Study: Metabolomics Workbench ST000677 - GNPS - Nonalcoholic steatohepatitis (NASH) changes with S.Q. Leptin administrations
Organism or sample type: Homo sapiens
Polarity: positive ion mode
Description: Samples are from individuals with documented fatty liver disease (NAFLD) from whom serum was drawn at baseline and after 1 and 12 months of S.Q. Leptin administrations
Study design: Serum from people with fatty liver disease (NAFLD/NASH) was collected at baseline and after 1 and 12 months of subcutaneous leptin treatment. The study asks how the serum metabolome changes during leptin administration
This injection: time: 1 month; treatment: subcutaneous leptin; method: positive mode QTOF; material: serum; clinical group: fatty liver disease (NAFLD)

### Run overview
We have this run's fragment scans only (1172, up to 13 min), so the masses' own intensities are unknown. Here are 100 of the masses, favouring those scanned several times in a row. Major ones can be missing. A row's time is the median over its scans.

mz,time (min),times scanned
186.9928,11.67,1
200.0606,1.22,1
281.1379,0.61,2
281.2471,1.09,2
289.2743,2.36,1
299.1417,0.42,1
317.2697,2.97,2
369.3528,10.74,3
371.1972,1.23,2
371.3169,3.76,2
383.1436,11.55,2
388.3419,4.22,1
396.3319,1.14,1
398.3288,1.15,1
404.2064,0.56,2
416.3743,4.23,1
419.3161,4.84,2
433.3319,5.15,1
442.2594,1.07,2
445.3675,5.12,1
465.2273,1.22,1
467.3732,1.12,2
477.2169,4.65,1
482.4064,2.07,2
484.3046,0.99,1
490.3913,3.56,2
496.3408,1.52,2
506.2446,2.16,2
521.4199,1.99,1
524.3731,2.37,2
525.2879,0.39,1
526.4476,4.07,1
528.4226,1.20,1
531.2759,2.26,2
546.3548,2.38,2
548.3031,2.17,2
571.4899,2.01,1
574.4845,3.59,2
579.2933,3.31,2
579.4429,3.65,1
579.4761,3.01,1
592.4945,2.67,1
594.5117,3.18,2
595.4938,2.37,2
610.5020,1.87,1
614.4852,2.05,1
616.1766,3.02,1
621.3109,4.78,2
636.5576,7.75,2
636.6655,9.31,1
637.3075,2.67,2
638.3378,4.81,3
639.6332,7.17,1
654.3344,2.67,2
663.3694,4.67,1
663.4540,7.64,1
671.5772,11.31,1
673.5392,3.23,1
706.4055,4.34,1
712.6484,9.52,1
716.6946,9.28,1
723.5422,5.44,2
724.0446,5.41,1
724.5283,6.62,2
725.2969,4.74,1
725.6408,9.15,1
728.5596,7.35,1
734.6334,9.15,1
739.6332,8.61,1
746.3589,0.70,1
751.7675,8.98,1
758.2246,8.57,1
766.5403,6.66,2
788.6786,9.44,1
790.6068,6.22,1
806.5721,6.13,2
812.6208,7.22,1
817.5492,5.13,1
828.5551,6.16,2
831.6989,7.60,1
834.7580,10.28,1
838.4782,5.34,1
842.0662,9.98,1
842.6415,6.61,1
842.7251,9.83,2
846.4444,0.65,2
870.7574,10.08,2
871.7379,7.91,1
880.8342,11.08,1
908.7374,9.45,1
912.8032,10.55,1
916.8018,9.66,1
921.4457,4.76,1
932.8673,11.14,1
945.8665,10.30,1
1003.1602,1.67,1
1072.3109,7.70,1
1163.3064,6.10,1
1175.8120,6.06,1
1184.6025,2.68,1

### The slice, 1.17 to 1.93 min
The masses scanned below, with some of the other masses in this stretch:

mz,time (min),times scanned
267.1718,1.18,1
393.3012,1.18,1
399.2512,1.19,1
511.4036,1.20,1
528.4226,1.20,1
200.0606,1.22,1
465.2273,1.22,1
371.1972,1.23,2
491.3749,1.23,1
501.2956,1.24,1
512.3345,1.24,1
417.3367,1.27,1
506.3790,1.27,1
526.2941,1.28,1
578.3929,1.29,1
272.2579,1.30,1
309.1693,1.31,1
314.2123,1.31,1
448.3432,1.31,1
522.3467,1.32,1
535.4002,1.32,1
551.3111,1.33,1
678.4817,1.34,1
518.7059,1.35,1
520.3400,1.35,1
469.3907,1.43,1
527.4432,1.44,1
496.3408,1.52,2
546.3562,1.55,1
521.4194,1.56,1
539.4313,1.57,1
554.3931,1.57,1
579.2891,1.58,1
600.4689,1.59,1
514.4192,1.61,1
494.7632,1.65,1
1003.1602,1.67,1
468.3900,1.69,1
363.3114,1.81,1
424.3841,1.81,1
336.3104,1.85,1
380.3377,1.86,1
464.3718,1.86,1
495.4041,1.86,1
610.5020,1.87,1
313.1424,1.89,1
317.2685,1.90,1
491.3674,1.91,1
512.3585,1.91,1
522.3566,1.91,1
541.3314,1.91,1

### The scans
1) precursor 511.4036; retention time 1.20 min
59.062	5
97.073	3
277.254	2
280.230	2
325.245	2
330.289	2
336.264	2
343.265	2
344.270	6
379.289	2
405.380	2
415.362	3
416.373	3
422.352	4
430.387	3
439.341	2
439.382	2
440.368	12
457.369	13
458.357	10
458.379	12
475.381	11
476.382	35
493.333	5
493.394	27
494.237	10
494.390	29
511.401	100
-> Losses from the precursor: 2 H2O to 475.381, 3 H2O to 457.369. No formula scored well. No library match.

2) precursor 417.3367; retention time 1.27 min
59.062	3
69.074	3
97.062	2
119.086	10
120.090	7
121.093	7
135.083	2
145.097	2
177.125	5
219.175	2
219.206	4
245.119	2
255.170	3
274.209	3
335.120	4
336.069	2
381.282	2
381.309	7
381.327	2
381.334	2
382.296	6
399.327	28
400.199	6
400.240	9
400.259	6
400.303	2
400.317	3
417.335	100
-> The ion is C27H45O3+.

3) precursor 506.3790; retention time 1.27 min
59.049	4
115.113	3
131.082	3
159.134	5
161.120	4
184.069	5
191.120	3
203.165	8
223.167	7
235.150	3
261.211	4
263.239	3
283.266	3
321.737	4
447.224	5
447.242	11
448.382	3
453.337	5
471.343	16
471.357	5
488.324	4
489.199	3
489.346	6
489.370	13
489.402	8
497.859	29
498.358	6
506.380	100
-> By mass alone: 59.049 C3H7O+. No formula scored well. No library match.

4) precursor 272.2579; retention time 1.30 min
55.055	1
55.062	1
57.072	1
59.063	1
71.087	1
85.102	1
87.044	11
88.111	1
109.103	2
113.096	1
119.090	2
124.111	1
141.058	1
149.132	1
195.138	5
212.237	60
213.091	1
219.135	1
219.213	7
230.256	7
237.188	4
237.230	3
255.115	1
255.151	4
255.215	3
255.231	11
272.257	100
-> Losses from the precursor: NH3 to 255.231, C2H4O2 to 212.237. Ranked ion formulas (unconfirmed): C16H34NO2+, score 0.65. Top candidate: [M+H]+ of C16H33NO2. If C16H34NO2+: assigned product ions: 255.231 C16H31O2+, 212.237 C14H30N+, 87.044 C4H7O2+. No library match.

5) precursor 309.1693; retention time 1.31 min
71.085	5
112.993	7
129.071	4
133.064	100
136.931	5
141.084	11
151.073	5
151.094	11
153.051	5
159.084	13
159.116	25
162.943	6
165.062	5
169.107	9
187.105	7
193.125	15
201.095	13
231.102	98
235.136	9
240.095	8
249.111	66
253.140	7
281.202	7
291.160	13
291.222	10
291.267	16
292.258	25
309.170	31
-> Ranked ion formulas (unconfirmed): C17H25O5+, score 0.78. Top candidate: [M+H]+ of C17H24O5. If C17H25O5+: assigned ions: 291.160 C17H23O4+, 249.111 C14H17O4+, 231.102 C14H15O3+, 159.116 C12H15+, 133.064 C9H9O+, 71.085 C5H11+. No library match.

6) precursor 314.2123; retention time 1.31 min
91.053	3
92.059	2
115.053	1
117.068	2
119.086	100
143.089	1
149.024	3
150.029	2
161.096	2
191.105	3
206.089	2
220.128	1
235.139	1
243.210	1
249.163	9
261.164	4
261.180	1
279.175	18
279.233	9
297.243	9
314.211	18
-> C20H28NO2+; most likely C20H24O2 as [M+NH4]+. No structure assigned. Estimated probability 0.79.
Annotated peaks:
314.211: precursor
279.175: C20H23O+ (loss of H2O + NH3)
261.164: C20H21+ (loss of 2 H2O + NH3)
249.163: C19H21+
119.086: C9H11+

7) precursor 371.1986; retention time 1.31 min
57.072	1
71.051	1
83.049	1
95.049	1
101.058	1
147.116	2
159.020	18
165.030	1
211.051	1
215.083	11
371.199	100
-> Likely metal adduct ion. Estimated probability 0.51.

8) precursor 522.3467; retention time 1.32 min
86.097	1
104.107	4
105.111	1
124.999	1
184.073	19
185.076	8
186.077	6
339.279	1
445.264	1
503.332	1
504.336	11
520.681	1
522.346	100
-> Tentative composition C26H51NO7P+. The selected precursor is its M+2 isotope peak.

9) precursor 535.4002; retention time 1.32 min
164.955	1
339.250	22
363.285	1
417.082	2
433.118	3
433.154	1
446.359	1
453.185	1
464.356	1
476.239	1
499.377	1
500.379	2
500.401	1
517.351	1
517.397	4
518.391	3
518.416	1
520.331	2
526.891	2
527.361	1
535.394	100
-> Tentative composition C30H56NaO6+. Another ion of the same compound would help confirm this. Estimated probability 0.64.
Annotated peaks:
535.394: precursor
339.250: C18H36NaO4+

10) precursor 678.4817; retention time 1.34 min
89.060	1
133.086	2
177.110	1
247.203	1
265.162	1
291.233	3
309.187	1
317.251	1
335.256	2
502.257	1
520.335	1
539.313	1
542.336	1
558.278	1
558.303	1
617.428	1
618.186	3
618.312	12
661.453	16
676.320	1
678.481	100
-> Tentative composition C35H68NO11+. The call may need more than this one scan. Estimated probability 0.64.
Ranked candidates for C35H64O11 [M+NH4]+:
CCCCCCCCCc1ccc(OCCOCCOCCOCCOCCOCCOCCOCCOCCOCCO)cc1 (18%)
CC(C)C(C)CC(C)(C)c1ccc(OCCOCCOCCOCCOCCOCCOCCOCCOCCOCCO)cc1 (3%)
CC(C)CC(C)CC(C)c1ccc(OCCOCCOCCOCCOCCOCCOCCOCCOCCOCCO)cc1 (3%)
CC(C)CCCCCCc1ccc(OCCOCCOCCOCCOCCOCCOCCOCCOCCOCCO)cc1 (3%)
CCCCCCC(C)(C)c1ccc(OCCOCCOCCOCCOCCOCCOCCOCCOCCOCCO)cc1 (3%)
other (70%)
Annotated peaks:
678.481: precursor
661.453: C35H65O11+ (loss of NH3)
617.428: C33H61O10+ (loss of C2H7NO)
335.256: C21H35O3+
291.233: C19H31O2+
133.086: C6H13O3+

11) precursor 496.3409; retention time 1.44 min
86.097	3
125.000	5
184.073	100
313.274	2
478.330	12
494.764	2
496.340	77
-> The ion is C24H51NO7P+. Estimated probability 0.99. Class: Glycerophospholipids.
Annotated peaks:
496.340: precursor
478.330: C24H49NO6P+ (loss of H2O)
184.073: C5H15NO4P+
125.000: C2H6O4P+

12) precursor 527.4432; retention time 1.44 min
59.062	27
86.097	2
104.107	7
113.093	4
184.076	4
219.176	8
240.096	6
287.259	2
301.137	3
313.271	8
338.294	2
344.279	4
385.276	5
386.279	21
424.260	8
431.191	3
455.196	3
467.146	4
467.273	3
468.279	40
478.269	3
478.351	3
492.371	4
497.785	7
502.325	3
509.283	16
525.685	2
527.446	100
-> By mass alone: 104.107 C5H14NO+, 86.097 C5H12N+. Often a marker: 104.107 (choline); isomers are possible. No formula scored well. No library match.

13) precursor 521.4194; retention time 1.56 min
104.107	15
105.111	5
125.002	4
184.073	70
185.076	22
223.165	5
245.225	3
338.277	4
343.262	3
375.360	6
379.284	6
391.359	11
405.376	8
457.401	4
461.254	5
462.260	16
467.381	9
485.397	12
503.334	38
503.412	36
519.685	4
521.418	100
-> Losses from the precursor: 2 H2O to 485.397. By mass alone: 104.107 C5H14NO+. Often a marker: 104.107 (choline); isomers are possible. No formula scored well. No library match.

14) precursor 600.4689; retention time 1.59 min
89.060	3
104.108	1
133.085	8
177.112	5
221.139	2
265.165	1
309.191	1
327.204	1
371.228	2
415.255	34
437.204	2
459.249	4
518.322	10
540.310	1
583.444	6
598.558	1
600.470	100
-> [M+NH4]+ of C30H62O10; a weak lead is Polidocanol, CCCCCCCCCCCCOCCOCCOCCOCCOCCOCCOCCOCCOCCO or something close to it. Estimated probability 0.66. Class: Organooxygen compounds.
Annotated peaks:
600.470: precursor
583.444: C30H63O10+ (loss of NH3)
415.255: C18H39O10+
371.228: C16H35O9+
221.139: C10H21O5+
177.112: C8H17O4+
133.085: C6H13O3+
89.060: C4H9O2+

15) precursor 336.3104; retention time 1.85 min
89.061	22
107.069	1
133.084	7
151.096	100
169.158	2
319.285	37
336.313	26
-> [M+NH4]+ of C18H38O4; probably Triethylene Glycol Monododecyl Ether, CCCCCCCCCCCCOCCOCCOCCO or a near isomer. Estimated probability 0.80. Class: Organooxygen compounds.
Annotated peaks:
336.313: precursor
319.285: C18H39O4+ (loss of NH3)
151.096: C6H15O4+

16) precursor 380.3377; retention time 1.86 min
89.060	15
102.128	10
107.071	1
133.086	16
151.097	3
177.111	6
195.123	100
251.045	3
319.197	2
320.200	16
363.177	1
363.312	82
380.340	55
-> By mass alone: 102.128 C6H16N+, 89.060 C4H9O2+. Often a marker: 89.060 (polyethylene glycol unit); isomers are possible. No formula scored well. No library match.

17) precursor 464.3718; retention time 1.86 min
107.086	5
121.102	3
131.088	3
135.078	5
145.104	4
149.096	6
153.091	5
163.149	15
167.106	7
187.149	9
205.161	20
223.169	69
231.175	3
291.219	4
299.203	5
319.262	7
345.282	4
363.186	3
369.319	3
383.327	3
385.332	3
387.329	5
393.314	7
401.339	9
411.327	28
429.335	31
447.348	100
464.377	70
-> Ranked ion formulas (unconfirmed): C28H50NO4+, score 0.72. If C28H50NO4+: assigned product ions: 447.348 C28H47O4+, 429.335 C28H45O3+, 411.327 C28H43O2+, 401.339 C27H45O2+, 393.314 C28H41O+, 319.262 C21H35O2+, 223.169 C14H23O2+, 187.149 C14H19+, 167.106 C10H15O2+, 163.149 C12H19+, 153.091 C9H13O2+, 149.096 C10H13O+, 107.086 C8H11+. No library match.

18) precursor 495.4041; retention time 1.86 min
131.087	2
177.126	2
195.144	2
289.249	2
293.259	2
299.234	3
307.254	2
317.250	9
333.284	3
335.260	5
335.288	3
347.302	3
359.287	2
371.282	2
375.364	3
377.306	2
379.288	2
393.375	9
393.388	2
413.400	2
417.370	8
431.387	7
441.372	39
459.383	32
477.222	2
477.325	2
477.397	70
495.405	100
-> Tentative composition C30H55O5+. A better scan would help confirm this.

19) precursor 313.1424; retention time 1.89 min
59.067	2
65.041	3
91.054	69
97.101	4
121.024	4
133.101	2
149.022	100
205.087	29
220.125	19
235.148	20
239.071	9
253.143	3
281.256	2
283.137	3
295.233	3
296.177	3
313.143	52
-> [M+H]+ of C19H20O4; probably Benzyl butyl phthalate, CCCCOC(=O)c1ccccc1C(=O)OCc1ccccc1 or a near isomer. Estimated probability 0.79. Class: Benzene and substituted derivatives.
Ranked candidates for C19H20O4 [M+H]+:
Benzyl butyl phthalate, CCCCOC(=O)c1ccccc1C(=O)OCc1ccccc1 (44%)
other (56%)
Annotated peaks:
313.143: precursor
239.071: C15H11O3+ (loss of C4H10O)
235.148: C18H19+ (loss of CH2O4)
220.125: C17H16+•
205.087: C12H13O3+
149.022: C8H5O3+
91.054: C7H7+

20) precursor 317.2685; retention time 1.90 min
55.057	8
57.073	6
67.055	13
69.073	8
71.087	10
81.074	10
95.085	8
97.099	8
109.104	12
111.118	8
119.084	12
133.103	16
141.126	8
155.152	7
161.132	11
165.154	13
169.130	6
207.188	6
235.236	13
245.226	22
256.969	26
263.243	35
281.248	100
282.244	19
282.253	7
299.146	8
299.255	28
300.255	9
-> Tentative composition C18H37O4+. A better scan would help confirm this.

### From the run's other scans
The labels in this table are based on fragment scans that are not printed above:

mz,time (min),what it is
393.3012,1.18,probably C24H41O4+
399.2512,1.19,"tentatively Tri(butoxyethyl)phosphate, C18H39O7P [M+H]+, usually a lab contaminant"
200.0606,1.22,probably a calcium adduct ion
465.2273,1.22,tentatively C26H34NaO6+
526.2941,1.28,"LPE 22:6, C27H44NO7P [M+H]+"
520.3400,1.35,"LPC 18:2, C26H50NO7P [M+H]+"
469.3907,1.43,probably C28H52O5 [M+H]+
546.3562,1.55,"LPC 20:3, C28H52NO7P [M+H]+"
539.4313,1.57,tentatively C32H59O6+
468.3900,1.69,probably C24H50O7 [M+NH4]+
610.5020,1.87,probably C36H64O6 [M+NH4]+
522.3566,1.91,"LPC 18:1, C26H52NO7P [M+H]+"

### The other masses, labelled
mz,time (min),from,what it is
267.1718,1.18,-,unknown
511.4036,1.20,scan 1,unknown
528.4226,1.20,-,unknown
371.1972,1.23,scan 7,probably a metal adduct ion
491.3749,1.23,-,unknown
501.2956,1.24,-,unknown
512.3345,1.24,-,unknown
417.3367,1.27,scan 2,probably C27H45O3+
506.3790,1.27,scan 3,unknown
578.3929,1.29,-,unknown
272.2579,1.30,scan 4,unknown
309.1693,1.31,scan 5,unknown
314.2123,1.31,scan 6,probably C20H24O2 [M+NH4]+
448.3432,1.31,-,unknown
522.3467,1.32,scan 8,perhaps an isotope peak of C26H51NO7P+
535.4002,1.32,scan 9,tentatively C30H56NaO6+
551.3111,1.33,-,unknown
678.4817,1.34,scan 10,tentatively C35H68NO11+
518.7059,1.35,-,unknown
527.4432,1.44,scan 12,unknown
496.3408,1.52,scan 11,C24H51NO7P+
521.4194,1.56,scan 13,unknown
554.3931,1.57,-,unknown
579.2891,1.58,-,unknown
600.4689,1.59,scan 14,"tentatively Polidocanol or an isomer, C30H62O10 [M+NH4]+, usually a lab contaminant"
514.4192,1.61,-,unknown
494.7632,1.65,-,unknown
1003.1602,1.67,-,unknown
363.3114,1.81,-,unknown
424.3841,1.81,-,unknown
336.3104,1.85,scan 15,"likely Triethylene Glycol Monododecyl Ether or an isomer, C18H38O4 [M+NH4]+, usually a lab contaminant"
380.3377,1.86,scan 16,unknown
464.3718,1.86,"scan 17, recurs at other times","unknown (perhaps background, or a peak's tail)"
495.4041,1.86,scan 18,tentatively C30H55O5+
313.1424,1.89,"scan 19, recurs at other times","likely Benzyl butyl phthalate or an isomer, C19H20O4 [M+H]+, usually a lab contaminant (perhaps background, or a peak's tail)"
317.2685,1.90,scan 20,tentatively C18H37O4+
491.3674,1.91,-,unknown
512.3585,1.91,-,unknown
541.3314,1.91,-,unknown